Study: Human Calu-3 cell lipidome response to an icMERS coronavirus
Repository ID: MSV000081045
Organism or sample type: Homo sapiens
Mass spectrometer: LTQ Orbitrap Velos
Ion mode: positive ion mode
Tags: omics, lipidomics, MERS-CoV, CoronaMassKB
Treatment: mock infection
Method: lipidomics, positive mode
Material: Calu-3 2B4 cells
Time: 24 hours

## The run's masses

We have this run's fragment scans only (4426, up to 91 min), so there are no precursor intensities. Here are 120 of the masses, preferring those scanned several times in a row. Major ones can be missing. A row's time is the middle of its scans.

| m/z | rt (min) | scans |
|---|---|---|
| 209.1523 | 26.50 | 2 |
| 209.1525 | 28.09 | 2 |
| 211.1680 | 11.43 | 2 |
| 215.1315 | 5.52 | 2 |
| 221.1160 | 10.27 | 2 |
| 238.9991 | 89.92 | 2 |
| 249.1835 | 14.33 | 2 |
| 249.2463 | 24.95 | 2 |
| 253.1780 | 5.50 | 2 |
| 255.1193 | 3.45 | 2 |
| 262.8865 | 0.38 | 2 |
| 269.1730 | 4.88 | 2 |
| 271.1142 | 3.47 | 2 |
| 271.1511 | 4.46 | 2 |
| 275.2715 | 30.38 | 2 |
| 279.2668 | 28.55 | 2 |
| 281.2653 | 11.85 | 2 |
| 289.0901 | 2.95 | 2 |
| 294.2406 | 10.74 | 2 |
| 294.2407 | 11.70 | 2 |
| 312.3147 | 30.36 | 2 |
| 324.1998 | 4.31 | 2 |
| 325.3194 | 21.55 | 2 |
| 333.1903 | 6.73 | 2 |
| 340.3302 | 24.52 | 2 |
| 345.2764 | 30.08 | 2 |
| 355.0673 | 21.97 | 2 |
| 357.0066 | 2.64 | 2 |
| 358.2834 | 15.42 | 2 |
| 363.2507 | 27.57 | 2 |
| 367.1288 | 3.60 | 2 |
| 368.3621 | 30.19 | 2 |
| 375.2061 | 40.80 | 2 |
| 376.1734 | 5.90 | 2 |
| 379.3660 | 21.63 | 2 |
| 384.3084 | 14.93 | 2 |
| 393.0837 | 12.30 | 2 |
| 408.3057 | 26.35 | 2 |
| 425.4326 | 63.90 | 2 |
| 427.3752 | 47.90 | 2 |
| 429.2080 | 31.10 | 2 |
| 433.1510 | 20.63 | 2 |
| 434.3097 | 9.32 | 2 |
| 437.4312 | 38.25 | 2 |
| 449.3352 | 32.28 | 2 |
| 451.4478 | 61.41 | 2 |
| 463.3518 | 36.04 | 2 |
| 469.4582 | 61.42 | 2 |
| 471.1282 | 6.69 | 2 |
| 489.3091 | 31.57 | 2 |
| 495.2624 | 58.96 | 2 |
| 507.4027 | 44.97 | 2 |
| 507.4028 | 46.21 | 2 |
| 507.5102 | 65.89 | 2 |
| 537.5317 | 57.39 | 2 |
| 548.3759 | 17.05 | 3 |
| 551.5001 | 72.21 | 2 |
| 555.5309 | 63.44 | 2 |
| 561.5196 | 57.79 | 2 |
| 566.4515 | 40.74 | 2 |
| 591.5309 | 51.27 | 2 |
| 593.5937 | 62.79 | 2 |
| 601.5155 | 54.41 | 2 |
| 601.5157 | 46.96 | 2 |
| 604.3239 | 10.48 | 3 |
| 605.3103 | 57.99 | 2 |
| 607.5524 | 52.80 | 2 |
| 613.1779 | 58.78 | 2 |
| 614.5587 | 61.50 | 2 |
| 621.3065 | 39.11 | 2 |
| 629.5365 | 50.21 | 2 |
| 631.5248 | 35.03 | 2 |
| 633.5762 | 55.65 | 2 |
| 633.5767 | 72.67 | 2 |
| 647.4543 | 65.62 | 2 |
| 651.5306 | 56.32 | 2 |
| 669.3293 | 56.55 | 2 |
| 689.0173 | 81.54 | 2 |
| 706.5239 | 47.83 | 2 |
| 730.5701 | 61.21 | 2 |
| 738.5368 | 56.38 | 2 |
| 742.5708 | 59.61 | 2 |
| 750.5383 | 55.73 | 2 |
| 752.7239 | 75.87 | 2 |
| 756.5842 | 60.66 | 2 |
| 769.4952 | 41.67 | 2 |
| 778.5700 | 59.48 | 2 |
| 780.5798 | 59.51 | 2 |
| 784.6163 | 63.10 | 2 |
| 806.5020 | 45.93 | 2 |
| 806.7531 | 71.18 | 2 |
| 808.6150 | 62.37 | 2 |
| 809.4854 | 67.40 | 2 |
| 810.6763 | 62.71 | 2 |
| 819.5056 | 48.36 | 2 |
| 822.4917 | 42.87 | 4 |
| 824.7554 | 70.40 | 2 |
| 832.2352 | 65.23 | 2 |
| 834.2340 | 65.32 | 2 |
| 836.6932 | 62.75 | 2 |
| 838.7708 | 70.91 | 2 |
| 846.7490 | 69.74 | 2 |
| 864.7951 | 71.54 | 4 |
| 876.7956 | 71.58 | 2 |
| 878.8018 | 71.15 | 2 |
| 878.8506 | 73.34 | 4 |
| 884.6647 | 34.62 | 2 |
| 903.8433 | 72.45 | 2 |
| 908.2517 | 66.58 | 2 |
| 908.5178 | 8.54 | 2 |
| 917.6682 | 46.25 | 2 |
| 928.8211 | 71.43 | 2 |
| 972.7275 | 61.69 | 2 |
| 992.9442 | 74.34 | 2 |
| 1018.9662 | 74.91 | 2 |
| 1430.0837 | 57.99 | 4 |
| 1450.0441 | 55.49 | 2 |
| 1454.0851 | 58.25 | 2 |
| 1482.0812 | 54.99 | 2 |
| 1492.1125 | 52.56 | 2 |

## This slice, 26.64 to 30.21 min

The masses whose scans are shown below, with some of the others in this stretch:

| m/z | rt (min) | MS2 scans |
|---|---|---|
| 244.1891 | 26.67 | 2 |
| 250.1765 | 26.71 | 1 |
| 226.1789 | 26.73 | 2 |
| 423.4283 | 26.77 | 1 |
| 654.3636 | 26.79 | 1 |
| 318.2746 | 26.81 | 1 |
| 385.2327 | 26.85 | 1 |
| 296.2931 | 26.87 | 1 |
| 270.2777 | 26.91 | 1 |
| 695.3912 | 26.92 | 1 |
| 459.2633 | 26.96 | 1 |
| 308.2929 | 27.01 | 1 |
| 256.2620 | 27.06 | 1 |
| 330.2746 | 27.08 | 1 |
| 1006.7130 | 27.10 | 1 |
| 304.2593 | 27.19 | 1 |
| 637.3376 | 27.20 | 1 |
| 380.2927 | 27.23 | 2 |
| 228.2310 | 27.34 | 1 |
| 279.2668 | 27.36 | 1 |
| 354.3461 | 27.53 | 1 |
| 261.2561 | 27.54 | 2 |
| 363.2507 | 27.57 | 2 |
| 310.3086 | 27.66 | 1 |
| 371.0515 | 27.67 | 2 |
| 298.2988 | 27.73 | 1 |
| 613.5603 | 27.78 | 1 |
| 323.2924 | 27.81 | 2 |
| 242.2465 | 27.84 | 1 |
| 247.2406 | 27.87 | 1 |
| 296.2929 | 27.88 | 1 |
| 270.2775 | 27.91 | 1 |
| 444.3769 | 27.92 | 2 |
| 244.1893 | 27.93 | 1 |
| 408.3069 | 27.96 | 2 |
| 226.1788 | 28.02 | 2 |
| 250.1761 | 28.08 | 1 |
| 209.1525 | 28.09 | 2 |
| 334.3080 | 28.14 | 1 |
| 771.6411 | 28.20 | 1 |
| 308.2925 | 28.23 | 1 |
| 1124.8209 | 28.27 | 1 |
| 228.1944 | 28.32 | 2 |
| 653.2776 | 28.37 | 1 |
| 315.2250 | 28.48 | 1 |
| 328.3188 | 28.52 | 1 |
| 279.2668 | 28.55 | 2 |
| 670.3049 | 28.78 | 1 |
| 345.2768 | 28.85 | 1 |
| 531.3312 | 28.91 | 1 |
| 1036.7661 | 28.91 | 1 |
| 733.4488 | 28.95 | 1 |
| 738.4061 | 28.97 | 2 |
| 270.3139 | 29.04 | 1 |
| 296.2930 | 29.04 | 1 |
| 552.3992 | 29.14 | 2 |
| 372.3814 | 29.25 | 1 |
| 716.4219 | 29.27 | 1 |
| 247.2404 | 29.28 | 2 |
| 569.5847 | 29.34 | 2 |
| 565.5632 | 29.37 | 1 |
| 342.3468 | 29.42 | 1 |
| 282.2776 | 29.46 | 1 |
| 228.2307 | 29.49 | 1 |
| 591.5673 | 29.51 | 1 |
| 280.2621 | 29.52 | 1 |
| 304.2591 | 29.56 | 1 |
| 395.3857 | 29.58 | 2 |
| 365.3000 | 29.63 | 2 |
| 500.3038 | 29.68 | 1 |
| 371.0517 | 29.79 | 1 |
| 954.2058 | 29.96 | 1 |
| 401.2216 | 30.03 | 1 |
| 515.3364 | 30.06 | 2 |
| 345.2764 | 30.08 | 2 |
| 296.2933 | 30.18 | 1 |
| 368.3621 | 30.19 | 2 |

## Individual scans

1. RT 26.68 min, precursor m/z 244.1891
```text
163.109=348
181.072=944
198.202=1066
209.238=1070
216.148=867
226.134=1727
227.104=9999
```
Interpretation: Ion formula C13H26NO3+; adduct and structure open. This scan alone may not settle the call. Much of the strong signal is not assigned to this ion.

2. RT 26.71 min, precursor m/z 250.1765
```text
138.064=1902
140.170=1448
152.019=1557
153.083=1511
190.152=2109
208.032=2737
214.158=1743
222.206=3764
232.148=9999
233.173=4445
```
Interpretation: Ion formula C13H25NNaO2+; adduct and structure open. This ion alone may not settle the call. Much of the strong signal is not assigned to this ion.

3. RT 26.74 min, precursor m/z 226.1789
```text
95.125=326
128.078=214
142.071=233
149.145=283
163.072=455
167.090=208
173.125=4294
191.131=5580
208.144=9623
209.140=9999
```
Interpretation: Ion formula C13H24NO2+; adduct and structure open. This scan alone may not settle the call.

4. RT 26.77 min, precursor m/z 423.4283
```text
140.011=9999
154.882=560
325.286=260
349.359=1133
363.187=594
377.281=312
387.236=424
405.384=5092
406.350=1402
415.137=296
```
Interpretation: Best ion formula, uncertain: C27H55N2O+. This scan alone may not settle the call. Much of the strong signal is not assigned to this ion.

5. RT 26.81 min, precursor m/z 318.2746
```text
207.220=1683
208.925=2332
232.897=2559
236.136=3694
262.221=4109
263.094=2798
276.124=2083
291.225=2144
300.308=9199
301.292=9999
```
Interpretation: Ion formula C19H37NNaO+; adduct and structure open. This ion alone may not settle the call. Much of the strong signal is not assigned to this ion.

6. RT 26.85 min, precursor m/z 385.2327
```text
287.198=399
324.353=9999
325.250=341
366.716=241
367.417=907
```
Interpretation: Best ion formula, uncertain: C22H34NaO4+. This scan alone may not settle the call. Much of the strong signal is not assigned to this ion.

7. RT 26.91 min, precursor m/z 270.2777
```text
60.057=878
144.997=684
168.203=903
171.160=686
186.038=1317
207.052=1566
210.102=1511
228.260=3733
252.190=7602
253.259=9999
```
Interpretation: Best ion formula, uncertain: C17H36NO+. This scan alone may not settle the call. Much of the strong signal is not assigned to this ion.

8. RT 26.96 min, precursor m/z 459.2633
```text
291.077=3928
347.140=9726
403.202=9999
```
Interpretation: Best ion formula, uncertain: C27H40O4P+. (p = 0.54).
Assigned peaks:
  291.077 C15H16O4P+
  347.140 C19H24O4P+
  403.202 C23H32O4P+

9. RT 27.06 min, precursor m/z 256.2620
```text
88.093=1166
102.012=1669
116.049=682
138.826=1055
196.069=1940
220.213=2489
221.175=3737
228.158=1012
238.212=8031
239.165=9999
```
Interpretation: Best ion formula, uncertain: C16H34NO+. Much of the strong signal is not assigned to this ion.

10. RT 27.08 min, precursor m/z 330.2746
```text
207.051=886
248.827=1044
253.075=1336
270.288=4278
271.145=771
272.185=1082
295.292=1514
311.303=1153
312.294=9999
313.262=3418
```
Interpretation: Ion formula C20H37NNaO+; adduct and structure open. This ion alone may not settle the call.

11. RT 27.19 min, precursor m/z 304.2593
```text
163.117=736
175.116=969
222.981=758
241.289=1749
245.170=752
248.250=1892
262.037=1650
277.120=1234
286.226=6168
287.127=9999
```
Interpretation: Ion formula C18H35NNaO+; adduct and structure open. This ion alone may not settle the call.

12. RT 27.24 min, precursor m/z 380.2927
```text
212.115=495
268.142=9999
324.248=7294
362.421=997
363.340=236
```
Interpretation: Ion formula C26H38NO+; adduct and structure open. This scan alone may not settle the call. Much of the strong signal is not assigned to this ion.

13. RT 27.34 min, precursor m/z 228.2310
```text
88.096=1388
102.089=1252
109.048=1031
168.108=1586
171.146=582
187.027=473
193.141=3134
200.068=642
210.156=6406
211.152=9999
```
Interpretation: Best ion formula, uncertain: C14H30NO+. This scan alone may not settle the call. Much of the strong signal is not assigned to this ion.

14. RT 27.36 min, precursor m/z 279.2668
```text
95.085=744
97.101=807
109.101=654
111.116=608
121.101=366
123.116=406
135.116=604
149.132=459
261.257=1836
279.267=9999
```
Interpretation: Tentatively the lipid FA 19:1 (C19H36O2, [M+H-H2O]+). (p = 0.52).
Assigned peaks:
  95.085 C7H11+
  97.101 C7H13+
  109.101 C8H13+
  111.116 C8H15+
  121.101 C9H13+
  123.116 C9H15+
  135.116 C10H15+
  149.132 C11H17+
  261.257 C19H33+
  279.267 precursor

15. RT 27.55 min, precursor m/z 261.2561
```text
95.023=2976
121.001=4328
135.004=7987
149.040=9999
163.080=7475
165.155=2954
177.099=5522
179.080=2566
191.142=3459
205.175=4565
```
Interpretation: Ion formula C19H33+; adduct and structure open. This scan alone may not settle the call. Much of the strong signal is not assigned to this ion.

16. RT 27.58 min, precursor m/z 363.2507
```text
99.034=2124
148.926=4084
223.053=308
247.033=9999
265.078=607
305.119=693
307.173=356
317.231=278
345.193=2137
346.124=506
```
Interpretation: Ion formula C22H35O4+; adduct and structure open. This scan alone may not settle the call. Much of the strong signal is not assigned to this ion.

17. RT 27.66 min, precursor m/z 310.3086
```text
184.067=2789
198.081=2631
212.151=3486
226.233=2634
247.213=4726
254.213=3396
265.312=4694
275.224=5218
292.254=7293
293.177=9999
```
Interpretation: Best ion formula, uncertain: C20H40NO+. Much of the strong signal is not assigned to this ion.

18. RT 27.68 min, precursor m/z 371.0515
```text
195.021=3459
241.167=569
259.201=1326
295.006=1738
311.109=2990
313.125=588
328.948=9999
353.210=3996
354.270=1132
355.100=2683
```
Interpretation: Likely metal adduct ion. This scan alone may not settle the call. (p = 0.76)

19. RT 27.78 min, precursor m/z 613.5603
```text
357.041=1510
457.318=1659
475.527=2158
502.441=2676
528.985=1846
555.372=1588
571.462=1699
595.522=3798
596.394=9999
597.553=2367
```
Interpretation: Best ion formula, uncertain: C38H74N2NaO2+. This ion alone may not settle the call. Much of the strong signal is not assigned to this ion.

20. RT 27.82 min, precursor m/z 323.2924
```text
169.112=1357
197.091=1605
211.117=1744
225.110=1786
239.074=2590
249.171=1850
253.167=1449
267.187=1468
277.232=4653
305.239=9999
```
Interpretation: Best ion formula, uncertain: C21H39O2+. This scan alone may not settle the call. Much of the strong signal is not assigned to this ion.

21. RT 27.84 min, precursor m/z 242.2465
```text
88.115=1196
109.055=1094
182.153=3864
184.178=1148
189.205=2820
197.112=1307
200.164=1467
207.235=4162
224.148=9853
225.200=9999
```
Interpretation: Best ion formula, uncertain: C15H32NO+. This scan alone may not settle the call. Much of the strong signal is not assigned to this ion.

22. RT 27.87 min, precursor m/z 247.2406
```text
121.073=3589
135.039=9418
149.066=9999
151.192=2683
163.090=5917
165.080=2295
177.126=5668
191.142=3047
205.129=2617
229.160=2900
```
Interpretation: Ion formula C18H31+; adduct and structure open. This scan alone may not settle the call. Much of the strong signal is not assigned to this ion.

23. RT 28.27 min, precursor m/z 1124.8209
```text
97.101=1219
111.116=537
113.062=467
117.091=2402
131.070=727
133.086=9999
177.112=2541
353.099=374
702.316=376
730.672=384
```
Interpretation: Best ion formula, uncertain: C56H118NO20+. (p = 0.66).
Possible structures for C56H114O20 [M+NH4]+ (probability):
  CCCCCCCCCCCCCCCCCCOCCOCCOCCOCCOCCOCCOCCOCCOCCOCCOCCOCCOCCOCCOCCOCCOCCOCCOCCO, p=0.45
  not listed, p=0.55
Assigned peaks:
  97.101 C7H13+
  111.116 C8H15+
  117.091 C6H13O2+
  131.070 C6H11O3+
  133.086 C6H13O3+
  177.112 C8H17O4+

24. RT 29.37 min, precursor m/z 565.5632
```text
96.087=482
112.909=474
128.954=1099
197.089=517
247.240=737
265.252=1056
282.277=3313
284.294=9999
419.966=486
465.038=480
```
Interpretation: Best ion formula, uncertain: C36H73N2O2+. This scan alone may not settle the call. (p = 0.70).
Assigned peaks:
  247.240 C18H31+
  265.252 C18H33O+
  282.277 C18H36NO+
  284.294 C18H38NO+

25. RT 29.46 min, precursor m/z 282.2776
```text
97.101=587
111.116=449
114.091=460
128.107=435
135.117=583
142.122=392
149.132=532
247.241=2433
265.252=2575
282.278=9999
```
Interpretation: Tentatively the lipid FA 18:1 amide (C18H35NO, [M+H]+). (p = 0.61).
Assigned peaks:
  97.101 C7H13+
  111.116 C8H15+
  114.091 C6H12NO+
  128.107 C7H14NO+
  135.117 C10H15+
  142.122 C8H16NO+
  149.132 C11H17+
  247.241 C18H31+
  265.252 C18H33O+
  282.278 precursor

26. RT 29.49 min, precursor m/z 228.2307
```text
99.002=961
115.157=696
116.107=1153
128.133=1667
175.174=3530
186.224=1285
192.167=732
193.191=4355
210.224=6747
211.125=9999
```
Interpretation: Best ion formula, uncertain: C14H30NO+. Much of the strong signal is not assigned to this ion.

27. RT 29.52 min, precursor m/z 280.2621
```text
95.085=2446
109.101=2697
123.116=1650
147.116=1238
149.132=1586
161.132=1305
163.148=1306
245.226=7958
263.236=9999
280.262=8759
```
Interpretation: Probably FA 18:2 amide, C18H33NO, as [M+H]+. (p = 0.76).
Assigned peaks:
  95.085 C7H11+
  109.101 C8H13+
  123.116 C9H15+
  147.116 C11H15+
  149.132 C11H17+
  163.148 C12H19+
  245.226 C18H29+
  263.236 C18H31O+
  280.262 precursor

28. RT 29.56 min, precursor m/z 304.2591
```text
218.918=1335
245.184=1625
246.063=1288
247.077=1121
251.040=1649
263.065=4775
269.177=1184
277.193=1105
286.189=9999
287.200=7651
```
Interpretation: Ion formula C18H35NNaO+; adduct and structure open. This ion alone may not settle the call. Much of the strong signal is not assigned to this ion.

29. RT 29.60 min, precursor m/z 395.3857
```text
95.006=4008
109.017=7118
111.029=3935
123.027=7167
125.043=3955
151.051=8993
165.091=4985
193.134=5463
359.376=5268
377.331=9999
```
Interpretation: Ion formula C26H51O2+; adduct and structure open. This scan alone may not settle the call. Much of the strong signal is not assigned to this ion.

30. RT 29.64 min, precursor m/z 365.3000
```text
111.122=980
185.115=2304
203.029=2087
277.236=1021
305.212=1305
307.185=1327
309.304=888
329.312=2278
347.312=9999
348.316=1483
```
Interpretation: Best ion formula, uncertain: C21H42NaO3+. This ion alone may not settle the call.

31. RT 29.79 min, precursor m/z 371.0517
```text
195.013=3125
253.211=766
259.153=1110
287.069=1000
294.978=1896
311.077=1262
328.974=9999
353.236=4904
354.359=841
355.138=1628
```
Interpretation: Likely metal adduct ion. This scan alone may not settle the call. (p = 0.76)

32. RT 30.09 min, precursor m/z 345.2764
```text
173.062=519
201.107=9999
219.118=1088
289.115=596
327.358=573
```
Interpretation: Ion formula C23H37O2+; adduct and structure open. This scan alone may not settle the call. Much of the strong signal is not assigned to this ion.

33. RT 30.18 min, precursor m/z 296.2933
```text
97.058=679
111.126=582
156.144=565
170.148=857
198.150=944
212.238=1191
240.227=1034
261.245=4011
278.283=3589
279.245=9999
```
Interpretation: Best ion formula, uncertain: C19H38NO+.

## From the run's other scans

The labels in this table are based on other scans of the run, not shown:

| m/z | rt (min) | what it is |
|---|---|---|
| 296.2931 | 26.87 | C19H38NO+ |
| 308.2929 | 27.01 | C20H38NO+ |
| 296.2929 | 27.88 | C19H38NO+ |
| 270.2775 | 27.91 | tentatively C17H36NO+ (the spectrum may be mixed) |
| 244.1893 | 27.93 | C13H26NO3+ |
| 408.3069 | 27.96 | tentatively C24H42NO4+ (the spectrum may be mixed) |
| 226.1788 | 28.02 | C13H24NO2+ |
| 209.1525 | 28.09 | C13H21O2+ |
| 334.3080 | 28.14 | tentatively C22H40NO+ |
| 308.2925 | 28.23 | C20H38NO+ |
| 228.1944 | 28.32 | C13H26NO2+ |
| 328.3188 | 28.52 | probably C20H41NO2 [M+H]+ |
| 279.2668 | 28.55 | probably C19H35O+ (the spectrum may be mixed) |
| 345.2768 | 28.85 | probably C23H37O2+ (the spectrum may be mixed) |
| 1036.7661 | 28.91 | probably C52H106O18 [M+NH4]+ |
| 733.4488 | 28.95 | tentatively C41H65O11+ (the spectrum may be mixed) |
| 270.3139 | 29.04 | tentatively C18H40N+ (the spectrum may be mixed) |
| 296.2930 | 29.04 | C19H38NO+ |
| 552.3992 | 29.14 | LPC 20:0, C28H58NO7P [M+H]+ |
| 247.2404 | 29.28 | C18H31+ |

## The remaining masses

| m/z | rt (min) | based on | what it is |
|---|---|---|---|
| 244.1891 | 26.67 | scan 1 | probably C13H26NO3+ (the spectrum may be mixed) |
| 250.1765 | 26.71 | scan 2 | probably C13H25NNaO2+ (the spectrum may be mixed) |
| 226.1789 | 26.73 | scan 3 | probably C13H24NO2+ |
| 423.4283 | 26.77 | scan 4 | tentatively C27H55N2O+ (the spectrum may be mixed) |
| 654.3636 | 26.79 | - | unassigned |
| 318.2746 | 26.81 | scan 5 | probably C19H37NNaO+ (the spectrum may be mixed) |
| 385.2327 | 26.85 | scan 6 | tentatively C22H34NaO4+ (the spectrum may be mixed) |
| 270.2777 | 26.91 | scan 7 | tentatively C17H36NO+ (the spectrum may be mixed) |
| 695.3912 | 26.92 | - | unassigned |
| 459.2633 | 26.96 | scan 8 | tentatively C27H40O4P+ |
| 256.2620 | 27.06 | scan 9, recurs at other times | tentatively C16H34NO+ (the spectrum may be mixed) (perhaps background, or a peak's tail) |
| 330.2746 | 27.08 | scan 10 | probably C20H37NNaO+ |
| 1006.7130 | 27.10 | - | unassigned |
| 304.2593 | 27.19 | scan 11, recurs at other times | probably C18H35NNaO+ (perhaps background, or a peak's tail) |
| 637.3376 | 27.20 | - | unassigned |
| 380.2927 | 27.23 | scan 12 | probably C26H38NO+ (the spectrum may be mixed) |
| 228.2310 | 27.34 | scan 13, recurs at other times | tentatively C14H30NO+ (the spectrum may be mixed) (perhaps background, or a peak's tail) |
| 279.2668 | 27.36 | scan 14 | tentatively FA 19:1, C19H36O2 [M+H-H2O]+ |
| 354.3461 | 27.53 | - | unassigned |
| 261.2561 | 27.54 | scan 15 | probably C19H33+ (the spectrum may be mixed) |
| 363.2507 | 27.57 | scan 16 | probably C22H35O4+ (the spectrum may be mixed) |
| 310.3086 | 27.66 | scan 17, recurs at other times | tentatively C20H40NO+ (the spectrum may be mixed) (perhaps background, or a peak's tail) |
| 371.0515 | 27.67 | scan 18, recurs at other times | probably a metal adduct ion (perhaps background, or a peak's tail) |
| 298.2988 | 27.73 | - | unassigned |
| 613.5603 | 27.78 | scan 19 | tentatively C38H74N2NaO2+ (the spectrum may be mixed) |
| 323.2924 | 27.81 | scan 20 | tentatively C21H39O2+ (the spectrum may be mixed) |
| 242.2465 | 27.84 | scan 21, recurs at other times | tentatively C15H32NO+ (the spectrum may be mixed) (perhaps background, or a peak's tail) |
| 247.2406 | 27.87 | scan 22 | probably C18H31+ (the spectrum may be mixed) |
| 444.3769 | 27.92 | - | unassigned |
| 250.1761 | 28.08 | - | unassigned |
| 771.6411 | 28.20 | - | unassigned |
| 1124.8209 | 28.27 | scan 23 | tentatively C56H118NO20+ |
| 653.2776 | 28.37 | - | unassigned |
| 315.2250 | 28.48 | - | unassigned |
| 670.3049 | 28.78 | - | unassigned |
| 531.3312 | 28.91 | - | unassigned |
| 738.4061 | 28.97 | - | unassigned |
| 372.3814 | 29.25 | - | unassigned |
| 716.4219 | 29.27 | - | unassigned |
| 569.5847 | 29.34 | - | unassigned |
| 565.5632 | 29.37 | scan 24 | tentatively C36H73N2O2+ |
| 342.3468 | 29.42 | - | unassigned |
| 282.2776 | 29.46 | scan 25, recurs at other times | tentatively FA 18:1 amide, C18H35NO [M+H]+, usually a lab contaminant (perhaps background, or a peak's tail) |
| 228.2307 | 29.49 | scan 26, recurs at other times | tentatively C14H30NO+ (the spectrum may be mixed) (perhaps background, or a peak's tail) |
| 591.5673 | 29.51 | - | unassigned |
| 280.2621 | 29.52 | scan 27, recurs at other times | likely FA 18:2 amide, C18H33NO [M+H]+ (perhaps background, or a peak's tail) |
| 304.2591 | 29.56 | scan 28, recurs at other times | probably C18H35NNaO+ (the spectrum may be mixed) (perhaps background, or a peak's tail) |
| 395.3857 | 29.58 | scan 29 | probably C26H51O2+ (the spectrum may be mixed) |
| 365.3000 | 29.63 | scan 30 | tentatively C21H42NaO3+ |
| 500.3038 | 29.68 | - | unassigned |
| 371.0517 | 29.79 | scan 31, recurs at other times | probably a metal adduct ion (perhaps background, or a peak's tail) |
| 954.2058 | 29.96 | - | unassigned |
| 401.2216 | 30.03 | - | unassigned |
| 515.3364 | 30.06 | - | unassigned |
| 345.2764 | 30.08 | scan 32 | probably C23H37O2+ (the spectrum may be mixed) |
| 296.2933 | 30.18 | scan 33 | tentatively C19H38NO+ |
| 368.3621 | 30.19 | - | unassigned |